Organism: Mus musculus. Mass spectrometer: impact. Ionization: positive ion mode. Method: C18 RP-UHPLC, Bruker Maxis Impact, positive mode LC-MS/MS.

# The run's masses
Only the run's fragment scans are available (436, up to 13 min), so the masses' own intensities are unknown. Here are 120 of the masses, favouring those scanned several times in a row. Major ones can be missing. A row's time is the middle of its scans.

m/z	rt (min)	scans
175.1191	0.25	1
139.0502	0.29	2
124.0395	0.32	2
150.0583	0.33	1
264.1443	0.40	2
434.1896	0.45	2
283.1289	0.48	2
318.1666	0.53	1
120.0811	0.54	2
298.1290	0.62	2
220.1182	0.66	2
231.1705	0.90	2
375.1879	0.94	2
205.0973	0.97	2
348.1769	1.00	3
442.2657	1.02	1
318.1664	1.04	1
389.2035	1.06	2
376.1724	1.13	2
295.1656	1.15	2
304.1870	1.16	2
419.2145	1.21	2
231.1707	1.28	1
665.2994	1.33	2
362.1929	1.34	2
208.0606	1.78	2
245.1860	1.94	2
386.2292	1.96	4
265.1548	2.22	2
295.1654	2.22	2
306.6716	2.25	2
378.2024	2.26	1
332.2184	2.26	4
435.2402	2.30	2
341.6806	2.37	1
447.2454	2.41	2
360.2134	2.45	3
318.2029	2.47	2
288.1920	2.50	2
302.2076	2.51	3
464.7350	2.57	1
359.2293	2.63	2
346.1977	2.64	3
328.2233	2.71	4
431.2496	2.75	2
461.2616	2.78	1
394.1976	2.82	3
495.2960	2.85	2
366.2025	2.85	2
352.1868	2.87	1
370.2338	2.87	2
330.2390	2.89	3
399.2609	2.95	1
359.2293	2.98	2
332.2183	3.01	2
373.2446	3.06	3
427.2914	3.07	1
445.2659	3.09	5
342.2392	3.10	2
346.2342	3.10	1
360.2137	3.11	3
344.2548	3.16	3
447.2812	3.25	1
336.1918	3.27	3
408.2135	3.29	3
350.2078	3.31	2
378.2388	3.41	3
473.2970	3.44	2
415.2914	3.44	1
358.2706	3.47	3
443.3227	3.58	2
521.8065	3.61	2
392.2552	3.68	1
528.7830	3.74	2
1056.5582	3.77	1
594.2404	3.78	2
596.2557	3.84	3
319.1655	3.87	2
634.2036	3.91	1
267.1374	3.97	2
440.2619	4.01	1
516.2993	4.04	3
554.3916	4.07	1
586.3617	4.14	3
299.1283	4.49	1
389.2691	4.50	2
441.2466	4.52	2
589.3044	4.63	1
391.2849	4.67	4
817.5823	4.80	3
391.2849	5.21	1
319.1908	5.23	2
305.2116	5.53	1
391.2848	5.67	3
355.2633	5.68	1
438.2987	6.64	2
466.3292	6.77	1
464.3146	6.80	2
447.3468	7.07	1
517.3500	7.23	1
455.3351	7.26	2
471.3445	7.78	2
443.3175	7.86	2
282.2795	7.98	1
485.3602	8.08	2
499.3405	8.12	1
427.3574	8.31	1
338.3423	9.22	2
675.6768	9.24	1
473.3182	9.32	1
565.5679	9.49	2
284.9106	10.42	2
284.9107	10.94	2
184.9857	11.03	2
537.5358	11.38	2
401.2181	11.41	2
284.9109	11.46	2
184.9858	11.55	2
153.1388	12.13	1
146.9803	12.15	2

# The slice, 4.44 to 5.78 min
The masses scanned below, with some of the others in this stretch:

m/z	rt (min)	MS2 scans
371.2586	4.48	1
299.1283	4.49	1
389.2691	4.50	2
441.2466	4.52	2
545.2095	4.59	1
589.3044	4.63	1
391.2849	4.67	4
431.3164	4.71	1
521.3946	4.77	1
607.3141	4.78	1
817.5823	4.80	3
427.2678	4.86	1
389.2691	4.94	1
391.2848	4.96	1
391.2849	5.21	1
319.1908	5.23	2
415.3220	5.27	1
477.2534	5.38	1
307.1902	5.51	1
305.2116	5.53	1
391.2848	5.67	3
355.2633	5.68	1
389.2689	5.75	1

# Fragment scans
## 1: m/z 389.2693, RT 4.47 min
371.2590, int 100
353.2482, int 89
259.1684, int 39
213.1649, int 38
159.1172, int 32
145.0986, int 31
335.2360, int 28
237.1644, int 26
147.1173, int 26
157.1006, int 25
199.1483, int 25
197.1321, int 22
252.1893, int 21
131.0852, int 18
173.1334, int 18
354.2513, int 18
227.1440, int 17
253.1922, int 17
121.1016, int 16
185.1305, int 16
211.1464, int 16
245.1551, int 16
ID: Composition C24H37O4+; not identified further. Estimated probability 1.00. Likely class: Steroids and steroid derivatives.
Peak assignments:
121.1016 C9H13+
131.0852 C10H11+
147.1173 C11H15+
157.1006 C12H13+
159.1172 C12H15+
173.1334 C13H17+
197.1321 C15H17+
199.1483 C15H19+
227.1440 C16H19O+
259.1684 C17H23O2+
335.2360 C24H31O+ (3 H2O lost)
353.2482 C24H33O2+ (2 H2O lost)
371.2590 C24H35O3+ (H2O lost)

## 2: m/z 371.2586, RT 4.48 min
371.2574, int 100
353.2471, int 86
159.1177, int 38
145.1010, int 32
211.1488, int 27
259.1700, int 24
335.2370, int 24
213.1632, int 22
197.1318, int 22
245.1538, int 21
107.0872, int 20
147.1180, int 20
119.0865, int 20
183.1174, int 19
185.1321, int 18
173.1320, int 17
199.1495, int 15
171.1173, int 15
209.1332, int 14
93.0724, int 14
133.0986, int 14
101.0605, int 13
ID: Composition C24H35O3+; not identified further. Estimated probability 1.00. Likely class: Steroids and steroid derivatives.
Peak assignments:
101.0605 C5H9O2+
119.0865 C9H11+
145.1010 C11H13+
159.1177 C12H15+
171.1173 C13H15+
173.1320 C13H17+
183.1174 C14H15+
185.1321 C14H17+
197.1318 C15H17+
209.1332 C16H17+
211.1488 C16H19+
213.1632 C16H21+
245.1538 C16H21O2+
259.1700 C17H23O2+
335.2370 C24H31O+ (2 H2O lost)
353.2471 C24H33O2+ (H2O lost)
371.2574 C24H35O3+ (precursor)

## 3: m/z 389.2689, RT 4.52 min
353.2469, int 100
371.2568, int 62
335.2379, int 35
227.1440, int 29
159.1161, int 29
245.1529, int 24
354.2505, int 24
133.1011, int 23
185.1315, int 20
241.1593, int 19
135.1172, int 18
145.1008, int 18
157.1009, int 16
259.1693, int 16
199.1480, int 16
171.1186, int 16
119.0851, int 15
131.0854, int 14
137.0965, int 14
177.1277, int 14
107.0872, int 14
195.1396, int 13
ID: Composition C24H37O4+; not identified further. Estimated probability 1.00. Likely class: Steroids and steroid derivatives.
Peak assignments:
119.0851 C9H11+
131.0854 C10H11+
133.1011 C10H13+
135.1172 C10H15+
137.0965 C9H13O+
145.1008 C11H13+
157.1009 C12H13+
159.1161 C12H15+
177.1277 C12H17O+
199.1480 C15H19+
227.1440 C16H19O+
241.1593 C17H21O+
245.1529 C16H21O2+
259.1693 C17H23O2+
335.2379 C24H31O+ (3 H2O lost)
353.2469 C24H33O2+ (2 H2O lost)
371.2568 C24H35O3+ (H2O lost)

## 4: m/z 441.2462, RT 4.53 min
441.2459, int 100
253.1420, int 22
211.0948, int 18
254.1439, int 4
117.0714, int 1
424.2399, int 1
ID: Tentative composition C21H38NaO8+. Estimated probability 0.73.
Structure candidates for C21H38O8 [M+Na]+, most likely first:
6-Deoxy-8,17-dihydroxyerythronolide B, CCC1OC(=O)C(C)C(O)C(C)C(O)C(C)CC(O)(CO)C(=O)C(C)C(O)C1C 0.11
none of these 0.89
Peak assignments:
211.0948 C9H16NaO4+
253.1420 C12H22NaO4+
441.2459 C21H38NaO8+ (precursor)

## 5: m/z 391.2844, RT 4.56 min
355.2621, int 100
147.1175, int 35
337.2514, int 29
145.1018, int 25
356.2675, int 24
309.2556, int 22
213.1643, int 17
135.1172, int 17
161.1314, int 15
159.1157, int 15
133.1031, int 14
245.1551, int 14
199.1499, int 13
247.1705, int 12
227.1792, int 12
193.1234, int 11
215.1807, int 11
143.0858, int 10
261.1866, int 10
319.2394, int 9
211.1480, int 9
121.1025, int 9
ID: [M+H-H2O]+ of cholic acid (C24H40O5); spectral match. C1CC(O)CC2CC(O)C3C(CC(O)C4(C)C(C(C)CCC(=O)O)CCC34)C12C Could also be 6a,12a-Dihydroxylithocholic acid (CC(CCC(=O)O)C1CCC2C3CC(O)C4CC(O)CCC4(C)C3CC(O)C12C). (Steroids and steroid derivatives).
Peak assignments:
135.1172 C10H15+
145.1018 C11H13+
147.1175 C11H15+
211.1480 C16H19+
213.1643 C16H21+
227.1792 C17H23+
337.2514 C24H33O+ (3 H2O lost)
355.2621 C24H35O2+ (2 H2O lost)

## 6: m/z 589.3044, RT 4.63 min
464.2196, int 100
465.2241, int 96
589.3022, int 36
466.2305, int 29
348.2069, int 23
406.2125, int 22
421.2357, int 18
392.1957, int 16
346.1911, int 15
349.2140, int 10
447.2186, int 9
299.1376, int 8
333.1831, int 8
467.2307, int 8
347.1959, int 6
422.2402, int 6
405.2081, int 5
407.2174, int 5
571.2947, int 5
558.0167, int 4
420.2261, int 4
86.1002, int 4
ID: Ion C33H41N4O6+, likely [M+H]+ of C33H40N4O6; structure open. Estimated probability 0.87. Likely class: Tetrapyrroles and derivatives.
Structure candidates for C33H40N4O6 [M+H]+, most likely first:
CC=C1C(=CC2=NC(=Cc3[nH]c(CC4NC(=O)C(CC)=C4C)c(C)c3CCC(=O)O)C(CCC(=O)O)=C2C)NC(=O)C1C (in silico) 0.13
none of these 0.87
Peak assignments:
346.1911 C22H24N3O+
348.2069 C22H26N3O+
392.1957 C23H26N3O3+
406.2125 C24H28N3O3+
421.2357 C25H31N3O3+•
465.2241 C26H31N3O5+•
589.3022 C33H41N4O6+ (precursor)

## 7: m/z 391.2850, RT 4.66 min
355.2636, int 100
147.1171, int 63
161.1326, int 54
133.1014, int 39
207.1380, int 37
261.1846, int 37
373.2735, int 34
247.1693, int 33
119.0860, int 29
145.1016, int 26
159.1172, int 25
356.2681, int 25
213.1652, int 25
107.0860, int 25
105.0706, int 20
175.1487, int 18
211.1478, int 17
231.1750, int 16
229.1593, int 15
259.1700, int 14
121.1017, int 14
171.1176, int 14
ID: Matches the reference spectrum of cholic acid. Formula C24H40O5, ion [M+H-H2O]+, structure CC(CCC(=O)O)C1CCC2C3C(O)CC4CC(O)CCC4(C)C3CC(O)C12C. Compound class: Steroids and steroid derivatives.
Peak assignments:
105.0706 C8H9+
107.0860 C8H11+
119.0860 C9H11+
121.1017 C9H13+
133.1014 C10H13+
145.1016 C11H13+
147.1171 C11H15+
159.1172 C12H15+
161.1326 C12H17+
171.1176 C13H15+
175.1487 C13H19+
207.1380 C13H19O2+
211.1478 C16H19+
229.1593 C16H21O+
231.1750 C16H23O+
247.1693 C16H23O2+
259.1700 C17H23O2+
261.1846 C17H25O2+
355.2636 C24H35O2+ (2 H2O lost)
373.2735 C24H37O3+ (H2O lost)

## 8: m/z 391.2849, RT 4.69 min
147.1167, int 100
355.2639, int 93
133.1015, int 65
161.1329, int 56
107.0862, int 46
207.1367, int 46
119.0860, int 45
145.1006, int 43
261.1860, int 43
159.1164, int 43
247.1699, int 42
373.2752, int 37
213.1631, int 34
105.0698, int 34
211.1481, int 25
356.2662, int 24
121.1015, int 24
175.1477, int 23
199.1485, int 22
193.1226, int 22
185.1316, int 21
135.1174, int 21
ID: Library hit: cholic acid; C24H40O5; [M+H-H2O]+; CC(CCC(=O)O)C1CCC2C3C(O)CC4CC(O)CCC4(C)C3CC(O)C12C. Class: Lipids and lipid-like molecules > Steroids and steroid derivatives.
Peak assignments:
105.0698 C8H9+
107.0862 C8H11+
119.0860 C9H11+
121.1015 C9H13+
133.1015 C10H13+
135.1174 C10H15+
145.1006 C11H13+
147.1167 C11H15+
159.1164 C12H15+
161.1329 C12H17+
175.1477 C13H19+
185.1316 C14H17+
193.1226 C12H17O2+
199.1485 C15H19+
211.1481 C16H19+
213.1631 C16H21+
247.1699 C16H23O2+
261.1860 C17H25O2+
355.2639 C24H35O2+ (2 H2O lost)
373.2752 C24H37O3+ (H2O lost)

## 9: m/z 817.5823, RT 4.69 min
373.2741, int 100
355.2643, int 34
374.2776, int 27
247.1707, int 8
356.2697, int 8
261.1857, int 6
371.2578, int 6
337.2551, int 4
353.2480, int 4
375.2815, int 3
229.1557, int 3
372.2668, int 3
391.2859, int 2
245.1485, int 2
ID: Composition C48H81O10+; not identified further. Estimated probability 1.00. Likely class: Steroids and steroid derivatives.
Peak assignments:
261.1857 C17H25O2+
355.2643 C24H35O2+
371.2578 C24H35O3+
373.2741 C24H37O3+

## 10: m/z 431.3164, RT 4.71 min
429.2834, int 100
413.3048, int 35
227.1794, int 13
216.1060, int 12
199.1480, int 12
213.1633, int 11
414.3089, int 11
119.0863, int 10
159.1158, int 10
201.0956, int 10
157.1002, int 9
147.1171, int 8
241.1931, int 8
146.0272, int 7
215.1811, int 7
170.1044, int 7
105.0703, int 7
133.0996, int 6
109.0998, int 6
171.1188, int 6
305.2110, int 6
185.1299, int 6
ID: Composition C27H43O4+; not identified further. A better scan would help confirm this.

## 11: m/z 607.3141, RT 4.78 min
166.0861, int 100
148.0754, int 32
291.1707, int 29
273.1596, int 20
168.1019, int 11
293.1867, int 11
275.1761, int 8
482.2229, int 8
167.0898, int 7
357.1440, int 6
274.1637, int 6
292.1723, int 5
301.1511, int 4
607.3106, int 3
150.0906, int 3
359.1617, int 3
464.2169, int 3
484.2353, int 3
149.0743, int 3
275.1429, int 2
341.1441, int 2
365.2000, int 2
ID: Ion C33H43N4O7+, likely [M+H]+ of C33H42N4O7; structure open. Estimated probability 0.70. Likely class: Tetrapyrroles and derivatives.
Peak assignments:
148.0754 C9H10NO+
166.0861 C9H12NO2+
168.1019 C9H14NO2+
273.1596 C16H21N2O2+
275.1761 C16H23N2O2+
291.1707 C16H23N2O3+
293.1867 C16H25N2O3+
357.1440 C19H21N2O5+
607.3106 C33H43N4O7+ (precursor)

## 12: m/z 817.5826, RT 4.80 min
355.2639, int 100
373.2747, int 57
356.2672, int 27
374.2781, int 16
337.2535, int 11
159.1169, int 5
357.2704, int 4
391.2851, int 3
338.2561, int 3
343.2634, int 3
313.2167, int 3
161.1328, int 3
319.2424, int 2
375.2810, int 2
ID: Composition C48H81O10+; not identified further. Estimated probability 1.00. Likely class: Steroids and steroid derivatives.
Peak assignments:
159.1169 C12H15+
337.2535 C24H33O+
355.2639 C24H35O2+
373.2747 C24H37O3+

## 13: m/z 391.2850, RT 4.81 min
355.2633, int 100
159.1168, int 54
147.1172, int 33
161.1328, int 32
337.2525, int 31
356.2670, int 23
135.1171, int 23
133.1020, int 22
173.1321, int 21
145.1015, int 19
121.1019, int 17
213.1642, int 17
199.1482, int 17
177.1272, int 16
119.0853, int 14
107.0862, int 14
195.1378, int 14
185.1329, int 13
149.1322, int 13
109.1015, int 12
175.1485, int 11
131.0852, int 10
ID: Ion C24H39O4+, likely [M+H]+ of C24H38O4; structure open. Estimated probability 0.81. Likely class: Steroids and steroid derivatives.
Structure candidates, most likely first:
CC(CCC(=O)O)C1CCC2C3CC(=O)C4CC(O)CCC4(C)C3CCC12C as [M+H]+ 0.16
3beta,7beta-Dihydroxychol-5-en-24-oic Acid, CC(CCC(=O)O)C1CCC2C3C(O)C=C4CC(O)CCC4(C)C3CCC12C as [M+H]+ 0.06
Muricholic acid, CC(CCC(=O)O)C1CCC2C3C(O)C(O)C4CC(O)CCC4(C)C3CCC12C as [M+H-H2O]+ 0.04
12alpha-hydroxy-3-oxo-5beta-cholan-24-oate, CC(CCC(=O)O)C1CCC2C3CCC4CC(=O)CCC4(C)C3CC(O)C12C as [M+H]+ 0.04
none of these 0.70
Peak assignments:
107.0862 C8H11+
109.1015 C8H13+
119.0853 C9H11+
121.1019 C9H13+
131.0852 C10H11+
133.1020 C10H13+
135.1171 C10H15+
145.1015 C11H13+
147.1172 C11H15+
149.1322 C11H17+
159.1168 C12H15+
161.1328 C12H17+
173.1321 C13H17+
175.1485 C13H19+
177.1272 C12H17O+
185.1329 C14H17+
195.1378 C12H19O2+
199.1482 C15H19+
213.1642 C16H21+
337.2525 C24H33O+ (3 H2O lost)
355.2633 C24H35O2+ (2 H2O lost)

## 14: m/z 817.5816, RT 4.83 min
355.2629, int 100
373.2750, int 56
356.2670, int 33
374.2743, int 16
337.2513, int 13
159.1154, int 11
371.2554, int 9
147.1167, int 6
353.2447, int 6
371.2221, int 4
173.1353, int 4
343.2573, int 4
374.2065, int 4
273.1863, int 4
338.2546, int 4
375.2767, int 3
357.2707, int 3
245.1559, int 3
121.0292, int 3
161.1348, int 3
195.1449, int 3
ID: Composition C48H81O10+; not identified further. Estimated probability 1.00. Likely class: Steroids and steroid derivatives.
Peak assignments:
147.1167 C11H15+
355.2629 C24H35O2+
371.2221 C23H31O4+
373.2750 C24H37O3+

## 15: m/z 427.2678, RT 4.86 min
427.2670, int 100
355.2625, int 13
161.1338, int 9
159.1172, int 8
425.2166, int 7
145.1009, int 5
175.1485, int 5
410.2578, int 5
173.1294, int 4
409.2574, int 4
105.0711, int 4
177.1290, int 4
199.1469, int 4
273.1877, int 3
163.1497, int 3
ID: Precursor loses H2O to 409.2574. Low-mass fragments fit 159.1172 C12H15+, 145.1009 C11H13+.

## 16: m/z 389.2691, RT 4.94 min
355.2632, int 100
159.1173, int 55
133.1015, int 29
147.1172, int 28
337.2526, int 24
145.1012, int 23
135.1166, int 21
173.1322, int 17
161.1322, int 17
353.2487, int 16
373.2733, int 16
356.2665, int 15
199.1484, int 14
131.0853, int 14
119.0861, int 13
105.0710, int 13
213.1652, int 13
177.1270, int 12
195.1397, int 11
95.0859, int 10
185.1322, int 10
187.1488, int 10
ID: Composition C24H37O4+; not identified further. Estimated probability 1.00. Likely class: Steroids and steroid derivatives.
Peak assignments:
95.0859 C7H11+
119.0861 C9H11+
131.0853 C10H11+
133.1015 C10H13+
135.1166 C10H15+
145.1012 C11H13+
147.1172 C11H15+
159.1173 C12H15+
161.1322 C12H17+
173.1322 C13H17+
177.1270 C12H17O+
185.1322 C14H17+
187.1488 C14H19+
199.1484 C15H19+
353.2487 C24H33O2+ (2 H2O lost)

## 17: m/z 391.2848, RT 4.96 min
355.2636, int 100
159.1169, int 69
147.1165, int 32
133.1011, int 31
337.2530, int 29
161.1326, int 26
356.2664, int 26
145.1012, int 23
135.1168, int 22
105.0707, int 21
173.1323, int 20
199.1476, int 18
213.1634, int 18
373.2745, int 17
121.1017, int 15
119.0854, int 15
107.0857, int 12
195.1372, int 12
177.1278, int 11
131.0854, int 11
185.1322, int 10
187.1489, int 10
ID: Ion C24H39O4+, likely [M+H]+ of C24H38O4; structure open. Estimated probability 0.81. Likely class: Steroids and steroid derivatives.
Structure candidates, most likely first:
CC(CCC(=O)O)C1CCC2C3CC(=O)C4CC(O)CCC4(C)C3CCC12C as [M+H]+ 0.16
3beta,7beta-Dihydroxychol-5-en-24-oic Acid, CC(CCC(=O)O)C1CCC2C3C(O)C=C4CC(O)CCC4(C)C3CCC12C as [M+H]+ 0.06
Muricholic acid, CC(CCC(=O)O)C1CCC2C3C(O)C(O)C4CC(O)CCC4(C)C3CCC12C as [M+H-H2O]+ 0.04
12alpha-hydroxy-3-oxo-5beta-cholan-24-oate, CC(CCC(=O)O)C1CCC2C3CCC4CC(=O)CCC4(C)C3CC(O)C12C as [M+H]+ 0.04
none of these 0.70
Peak assignments:
105.0707 C8H9+
107.0857 C8H11+
119.0854 C9H11+
121.1017 C9H13+
131.0854 C10H11+
133.1011 C10H13+
135.1168 C10H15+
145.1012 C11H13+
147.1165 C11H15+
159.1169 C12H15+
161.1326 C12H17+
173.1323 C13H17+
177.1278 C12H17O+
185.1322 C14H17+
187.1489 C14H19+
195.1372 C12H19O2+
199.1476 C15H19+
213.1634 C16H21+
337.2530 C24H33O+ (3 H2O lost)
355.2636 C24H35O2+ (2 H2O lost)
373.2745 C24H37O3+ (H2O lost)

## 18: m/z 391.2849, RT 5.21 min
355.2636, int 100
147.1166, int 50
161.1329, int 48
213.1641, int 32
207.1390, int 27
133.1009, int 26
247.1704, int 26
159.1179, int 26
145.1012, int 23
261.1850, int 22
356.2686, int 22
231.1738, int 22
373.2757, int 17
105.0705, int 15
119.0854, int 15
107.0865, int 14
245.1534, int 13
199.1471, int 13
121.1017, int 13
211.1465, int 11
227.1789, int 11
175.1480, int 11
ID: [M+H-H2O]+ of cholic acid (C24H40O5); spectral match. CC(CCC(=O)O)C1CCC2C3C(O)CC4CC(O)CCC4(C)C3CC(O)C12C. (Lipids and lipid-like molecules / Steroids and steroid derivatives).
Peak assignments:
105.0705 C8H9+
107.0865 C8H11+
119.0854 C9H11+
121.1017 C9H13+
133.1009 C10H13+
145.1012 C11H13+
147.1166 C11H15+
161.1329 C12H17+
175.1480 C13H19+
207.1390 C13H19O2+
213.1641 C16H21+
227.1789 C17H23+
231.1738 C16H23O+
245.1534 C16H21O2+
261.1850 C17H25O2+
355.2636 C24H35O2+ (2 H2O lost)

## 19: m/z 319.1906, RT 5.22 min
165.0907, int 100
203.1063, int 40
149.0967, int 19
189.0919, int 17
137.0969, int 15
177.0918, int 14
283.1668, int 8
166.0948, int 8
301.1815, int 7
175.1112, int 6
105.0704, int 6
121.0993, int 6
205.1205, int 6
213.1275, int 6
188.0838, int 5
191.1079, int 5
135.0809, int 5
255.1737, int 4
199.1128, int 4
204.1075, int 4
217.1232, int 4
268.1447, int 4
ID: Ion C19H27O4+, likely [M+H]+ of C19H26O4; structure open. Estimated probability 0.82.
Structure candidates for C19H26O4 [M+H]+, most likely first:
Cc1c(C)c2c(c(C)c1O)C=CC(C)(CCCC(C)C(=O)O)O2 (in silico) 0.12
none of these 0.88
Peak assignments:
105.0704 C8H9+
135.0809 C9H11O+
137.0969 C9H13O+
149.0967 C10H13O+
165.0907 C10H13O2+
175.1112 C12H15O+
177.0918 C11H13O2+
189.0919 C12H13O2+
203.1063 C13H15O2+
213.1275 C15H17O+
217.1232 C14H17O2+
255.1737 C18H23O+ (CH2O2 + H2O lost)

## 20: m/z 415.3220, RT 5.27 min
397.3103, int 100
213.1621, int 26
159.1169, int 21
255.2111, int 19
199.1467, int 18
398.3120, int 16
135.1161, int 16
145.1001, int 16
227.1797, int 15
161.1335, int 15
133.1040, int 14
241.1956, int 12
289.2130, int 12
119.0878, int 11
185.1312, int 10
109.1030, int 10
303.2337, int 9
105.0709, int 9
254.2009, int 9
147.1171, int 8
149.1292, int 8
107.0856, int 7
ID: [M+H-2H2O]+ of trihydroxycholestanoic acid (C27H46O5); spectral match. OC1CC2C(C(O)CC3CC(O)CCC32C)C2CCC(C(C)CCCC(C)C(=O)O)C12C. (Lipids and lipid-like molecules / Steroids and steroid derivatives).
Peak assignments:
105.0709 C8H9+
107.0856 C8H11+
135.1161 C10H15+
147.1171 C11H15+
159.1169 C12H15+
227.1797 C17H23+
241.1956 C18H25+
255.2111 C19H27+
397.3103 C27H41O2+ (H2O lost)

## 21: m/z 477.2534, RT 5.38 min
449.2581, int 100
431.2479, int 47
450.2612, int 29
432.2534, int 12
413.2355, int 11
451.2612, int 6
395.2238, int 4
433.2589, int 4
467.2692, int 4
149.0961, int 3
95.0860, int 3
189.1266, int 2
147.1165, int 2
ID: Formula candidates: C32H33N2O2+ 0.63; C24H37N4O4S+ 0.21. Top candidate: [M+H]+ of C32H32N2O2. Assuming C32H33N2O2+: peaks explained: 449.2581 C31H33N2O+, 431.2479 C31H31N2+. Precursor loses CO to 449.2581, CH2O2 to 431.2479.

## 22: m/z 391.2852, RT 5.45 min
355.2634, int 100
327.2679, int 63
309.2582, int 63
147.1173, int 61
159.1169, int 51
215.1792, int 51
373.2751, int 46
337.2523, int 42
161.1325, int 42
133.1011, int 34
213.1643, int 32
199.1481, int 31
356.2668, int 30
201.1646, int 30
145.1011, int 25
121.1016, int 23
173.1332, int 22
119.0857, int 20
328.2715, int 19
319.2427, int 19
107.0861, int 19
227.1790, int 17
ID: Putatively 12-Ketolithocholic acid (C24H38O4, [M+H]+): C(CC(=O)O)C(C)C1CCC2C3CCC4CC(O)CCC4(C)C3CC(=O)C12C. Class: Lipids and lipid-like molecules > Steroids and steroid derivatives.
Peak assignments:
107.0861 C8H11+
119.0857 C9H11+
121.1016 C9H13+
133.1011 C10H13+
145.1011 C11H13+
147.1173 C11H15+
159.1169 C12H15+
161.1325 C12H17+
173.1332 C13H17+
199.1481 C15H19+
201.1646 C15H21+
213.1643 C16H21+
215.1792 C16H23+
227.1790 C17H23+
309.2582 C23H33+
319.2427 C24H31+
327.2679 C23H35O+ (CH2O2 + H2O lost)
337.2523 C24H33O+ (3 H2O lost)
355.2634 C24H35O2+ (2 H2O lost)
373.2751 C24H37O3+ (H2O lost)

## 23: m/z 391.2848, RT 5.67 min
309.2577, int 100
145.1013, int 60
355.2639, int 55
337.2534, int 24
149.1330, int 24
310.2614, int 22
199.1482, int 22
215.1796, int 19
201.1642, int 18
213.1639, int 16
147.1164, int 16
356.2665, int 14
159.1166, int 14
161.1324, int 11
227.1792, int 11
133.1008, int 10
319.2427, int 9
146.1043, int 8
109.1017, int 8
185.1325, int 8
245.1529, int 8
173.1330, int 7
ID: Neutral formula C24H38O4 ([M+H]+); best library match 12-Ketolithocholic acid, SMILES CC12C(=O)CC3C(CCC4CC(O)CCC43C)C1CCC2C(C)CCC(=O)O. Compound class: Lipids and lipid-like molecules > Steroids and steroid derivatives.
Peak assignments:
109.1017 C8H13+
133.1008 C10H13+
145.1013 C11H13+
147.1164 C11H15+
149.1330 C11H17+
159.1166 C12H15+
161.1324 C12H17+
173.1330 C13H17+
185.1325 C14H17+
199.1482 C15H19+
201.1642 C15H21+
213.1639 C16H21+
215.1796 C16H23+
227.1792 C17H23+
245.1529 C16H21O2+
309.2577 C23H33+
319.2427 C24H31+
337.2534 C24H33O+ (3 H2O lost)
355.2639 C24H35O2+ (2 H2O lost)

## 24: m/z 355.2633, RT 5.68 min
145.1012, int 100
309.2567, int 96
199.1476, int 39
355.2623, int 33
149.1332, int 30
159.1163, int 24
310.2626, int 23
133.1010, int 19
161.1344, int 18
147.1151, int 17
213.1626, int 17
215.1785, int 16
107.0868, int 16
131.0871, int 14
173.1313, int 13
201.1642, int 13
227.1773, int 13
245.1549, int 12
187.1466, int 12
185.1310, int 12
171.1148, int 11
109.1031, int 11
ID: This mass peaks at the same time as that of scan 22, and the two masses fit one molecule, C24H38O4, as [M+H]+ there and [M+H-2H2O]+ here. So this ion is probably C24H35O2+.
Peak assignments:
133.1010 C10H13+
145.1012 C11H13+
149.1332 C11H17+
159.1163 C12H15+
199.1476 C15H19+
201.1642 C15H21+
309.2567 C23H33+ (CH2O2 lost)
355.2623 C24H35O2+ (precursor)

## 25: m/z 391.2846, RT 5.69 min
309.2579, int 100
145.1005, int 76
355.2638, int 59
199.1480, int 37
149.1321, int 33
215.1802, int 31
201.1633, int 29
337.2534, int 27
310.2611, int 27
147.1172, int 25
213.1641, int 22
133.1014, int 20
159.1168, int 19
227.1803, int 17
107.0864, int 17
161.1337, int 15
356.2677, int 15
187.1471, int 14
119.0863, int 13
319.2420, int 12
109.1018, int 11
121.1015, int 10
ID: [M+H]+ of 12-Ketolithocholic acid (C24H38O4); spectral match. CC(CCC(=O)O)C1CCC2C3CCC4CC(O)CCC4(C)C3CC(=O)C12C. (Steroids and steroid derivatives).
Peak assignments:
107.0864 C8H11+
109.1018 C8H13+
119.0863 C9H11+
121.1015 C9H13+
133.1014 C10H13+
145.1005 C11H13+
147.1172 C11H15+
149.1321 C11H17+
159.1168 C12H15+
199.1480 C15H19+
201.1633 C15H21+
213.1641 C16H21+
215.1802 C16H23+
227.1803 C17H23+
309.2579 C23H33+
319.2420 C24H31+
337.2534 C24H33O+ (3 H2O lost)
355.2638 C24H35O2+ (2 H2O lost)

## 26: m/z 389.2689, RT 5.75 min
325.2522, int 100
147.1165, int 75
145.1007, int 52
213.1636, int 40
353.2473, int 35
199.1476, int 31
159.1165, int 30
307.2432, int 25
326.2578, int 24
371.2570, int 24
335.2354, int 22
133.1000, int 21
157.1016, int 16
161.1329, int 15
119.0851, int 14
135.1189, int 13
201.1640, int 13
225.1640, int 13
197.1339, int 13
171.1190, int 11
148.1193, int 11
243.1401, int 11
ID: Composition C24H37O4+; not identified further. Estimated probability 1.00. Likely class: Steroids and steroid derivatives.
Peak assignments:
119.0851 C9H11+
145.1007 C11H13+
147.1165 C11H15+
157.1016 C12H13+
159.1165 C12H15+
161.1329 C12H17+
199.1476 C15H19+
201.1640 C15H21+
213.1636 C16H21+
225.1640 C17H21+
307.2432 C23H31+
325.2522 C23H33O+ (CH2O2 + H2O lost)
353.2473 C24H33O2+ (2 H2O lost)
371.2570 C24H35O3+ (H2O lost)

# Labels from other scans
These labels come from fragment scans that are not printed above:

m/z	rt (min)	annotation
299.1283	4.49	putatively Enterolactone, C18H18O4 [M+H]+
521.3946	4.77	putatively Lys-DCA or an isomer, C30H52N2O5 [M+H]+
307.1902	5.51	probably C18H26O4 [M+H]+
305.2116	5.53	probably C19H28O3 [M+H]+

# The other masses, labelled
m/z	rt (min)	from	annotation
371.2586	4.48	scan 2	C24H35O3+
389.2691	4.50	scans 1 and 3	C24H37O4+
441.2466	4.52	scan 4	tentatively C21H38NaO8+
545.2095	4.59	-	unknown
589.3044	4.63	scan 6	probably C33H40N4O6 [M+H]+
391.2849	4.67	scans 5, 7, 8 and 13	putatively cholic acid or an isomer, C24H40O5 [M+H-H2O]+
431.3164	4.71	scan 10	probably C27H43O4+
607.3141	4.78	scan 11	probably C33H42N4O7 [M+H]+
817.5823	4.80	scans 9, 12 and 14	C48H81O10+
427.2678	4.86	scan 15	unknown
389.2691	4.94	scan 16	C24H37O4+
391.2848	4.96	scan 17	probably C24H38O4 [M+H]+
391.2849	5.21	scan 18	putatively cholic acid, C24H40O5 [M+H-H2O]+
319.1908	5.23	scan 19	probably C19H26O4 [M+H]+
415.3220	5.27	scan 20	putatively trihydroxycholestanoic acid, C27H46O5 [M+H-2H2O]+
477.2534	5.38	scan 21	unknown
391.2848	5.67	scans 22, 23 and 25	putatively 12-Ketolithocholic acid, C24H38O4 [M+H]+
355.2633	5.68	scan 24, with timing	probably [M+H-2H2O]+ of the molecule that gives 391.2848 (putatively 12-Ketolithocholic acid)
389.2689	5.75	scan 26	C24H37O4+

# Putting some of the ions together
- At 5.67 min, 2 masses probably come from one molecule, putatively 12-Ketolithocholic acid (C24H38O4): 391.2848 [M+H]+ and 355.2633 [M+H-2H2O]+.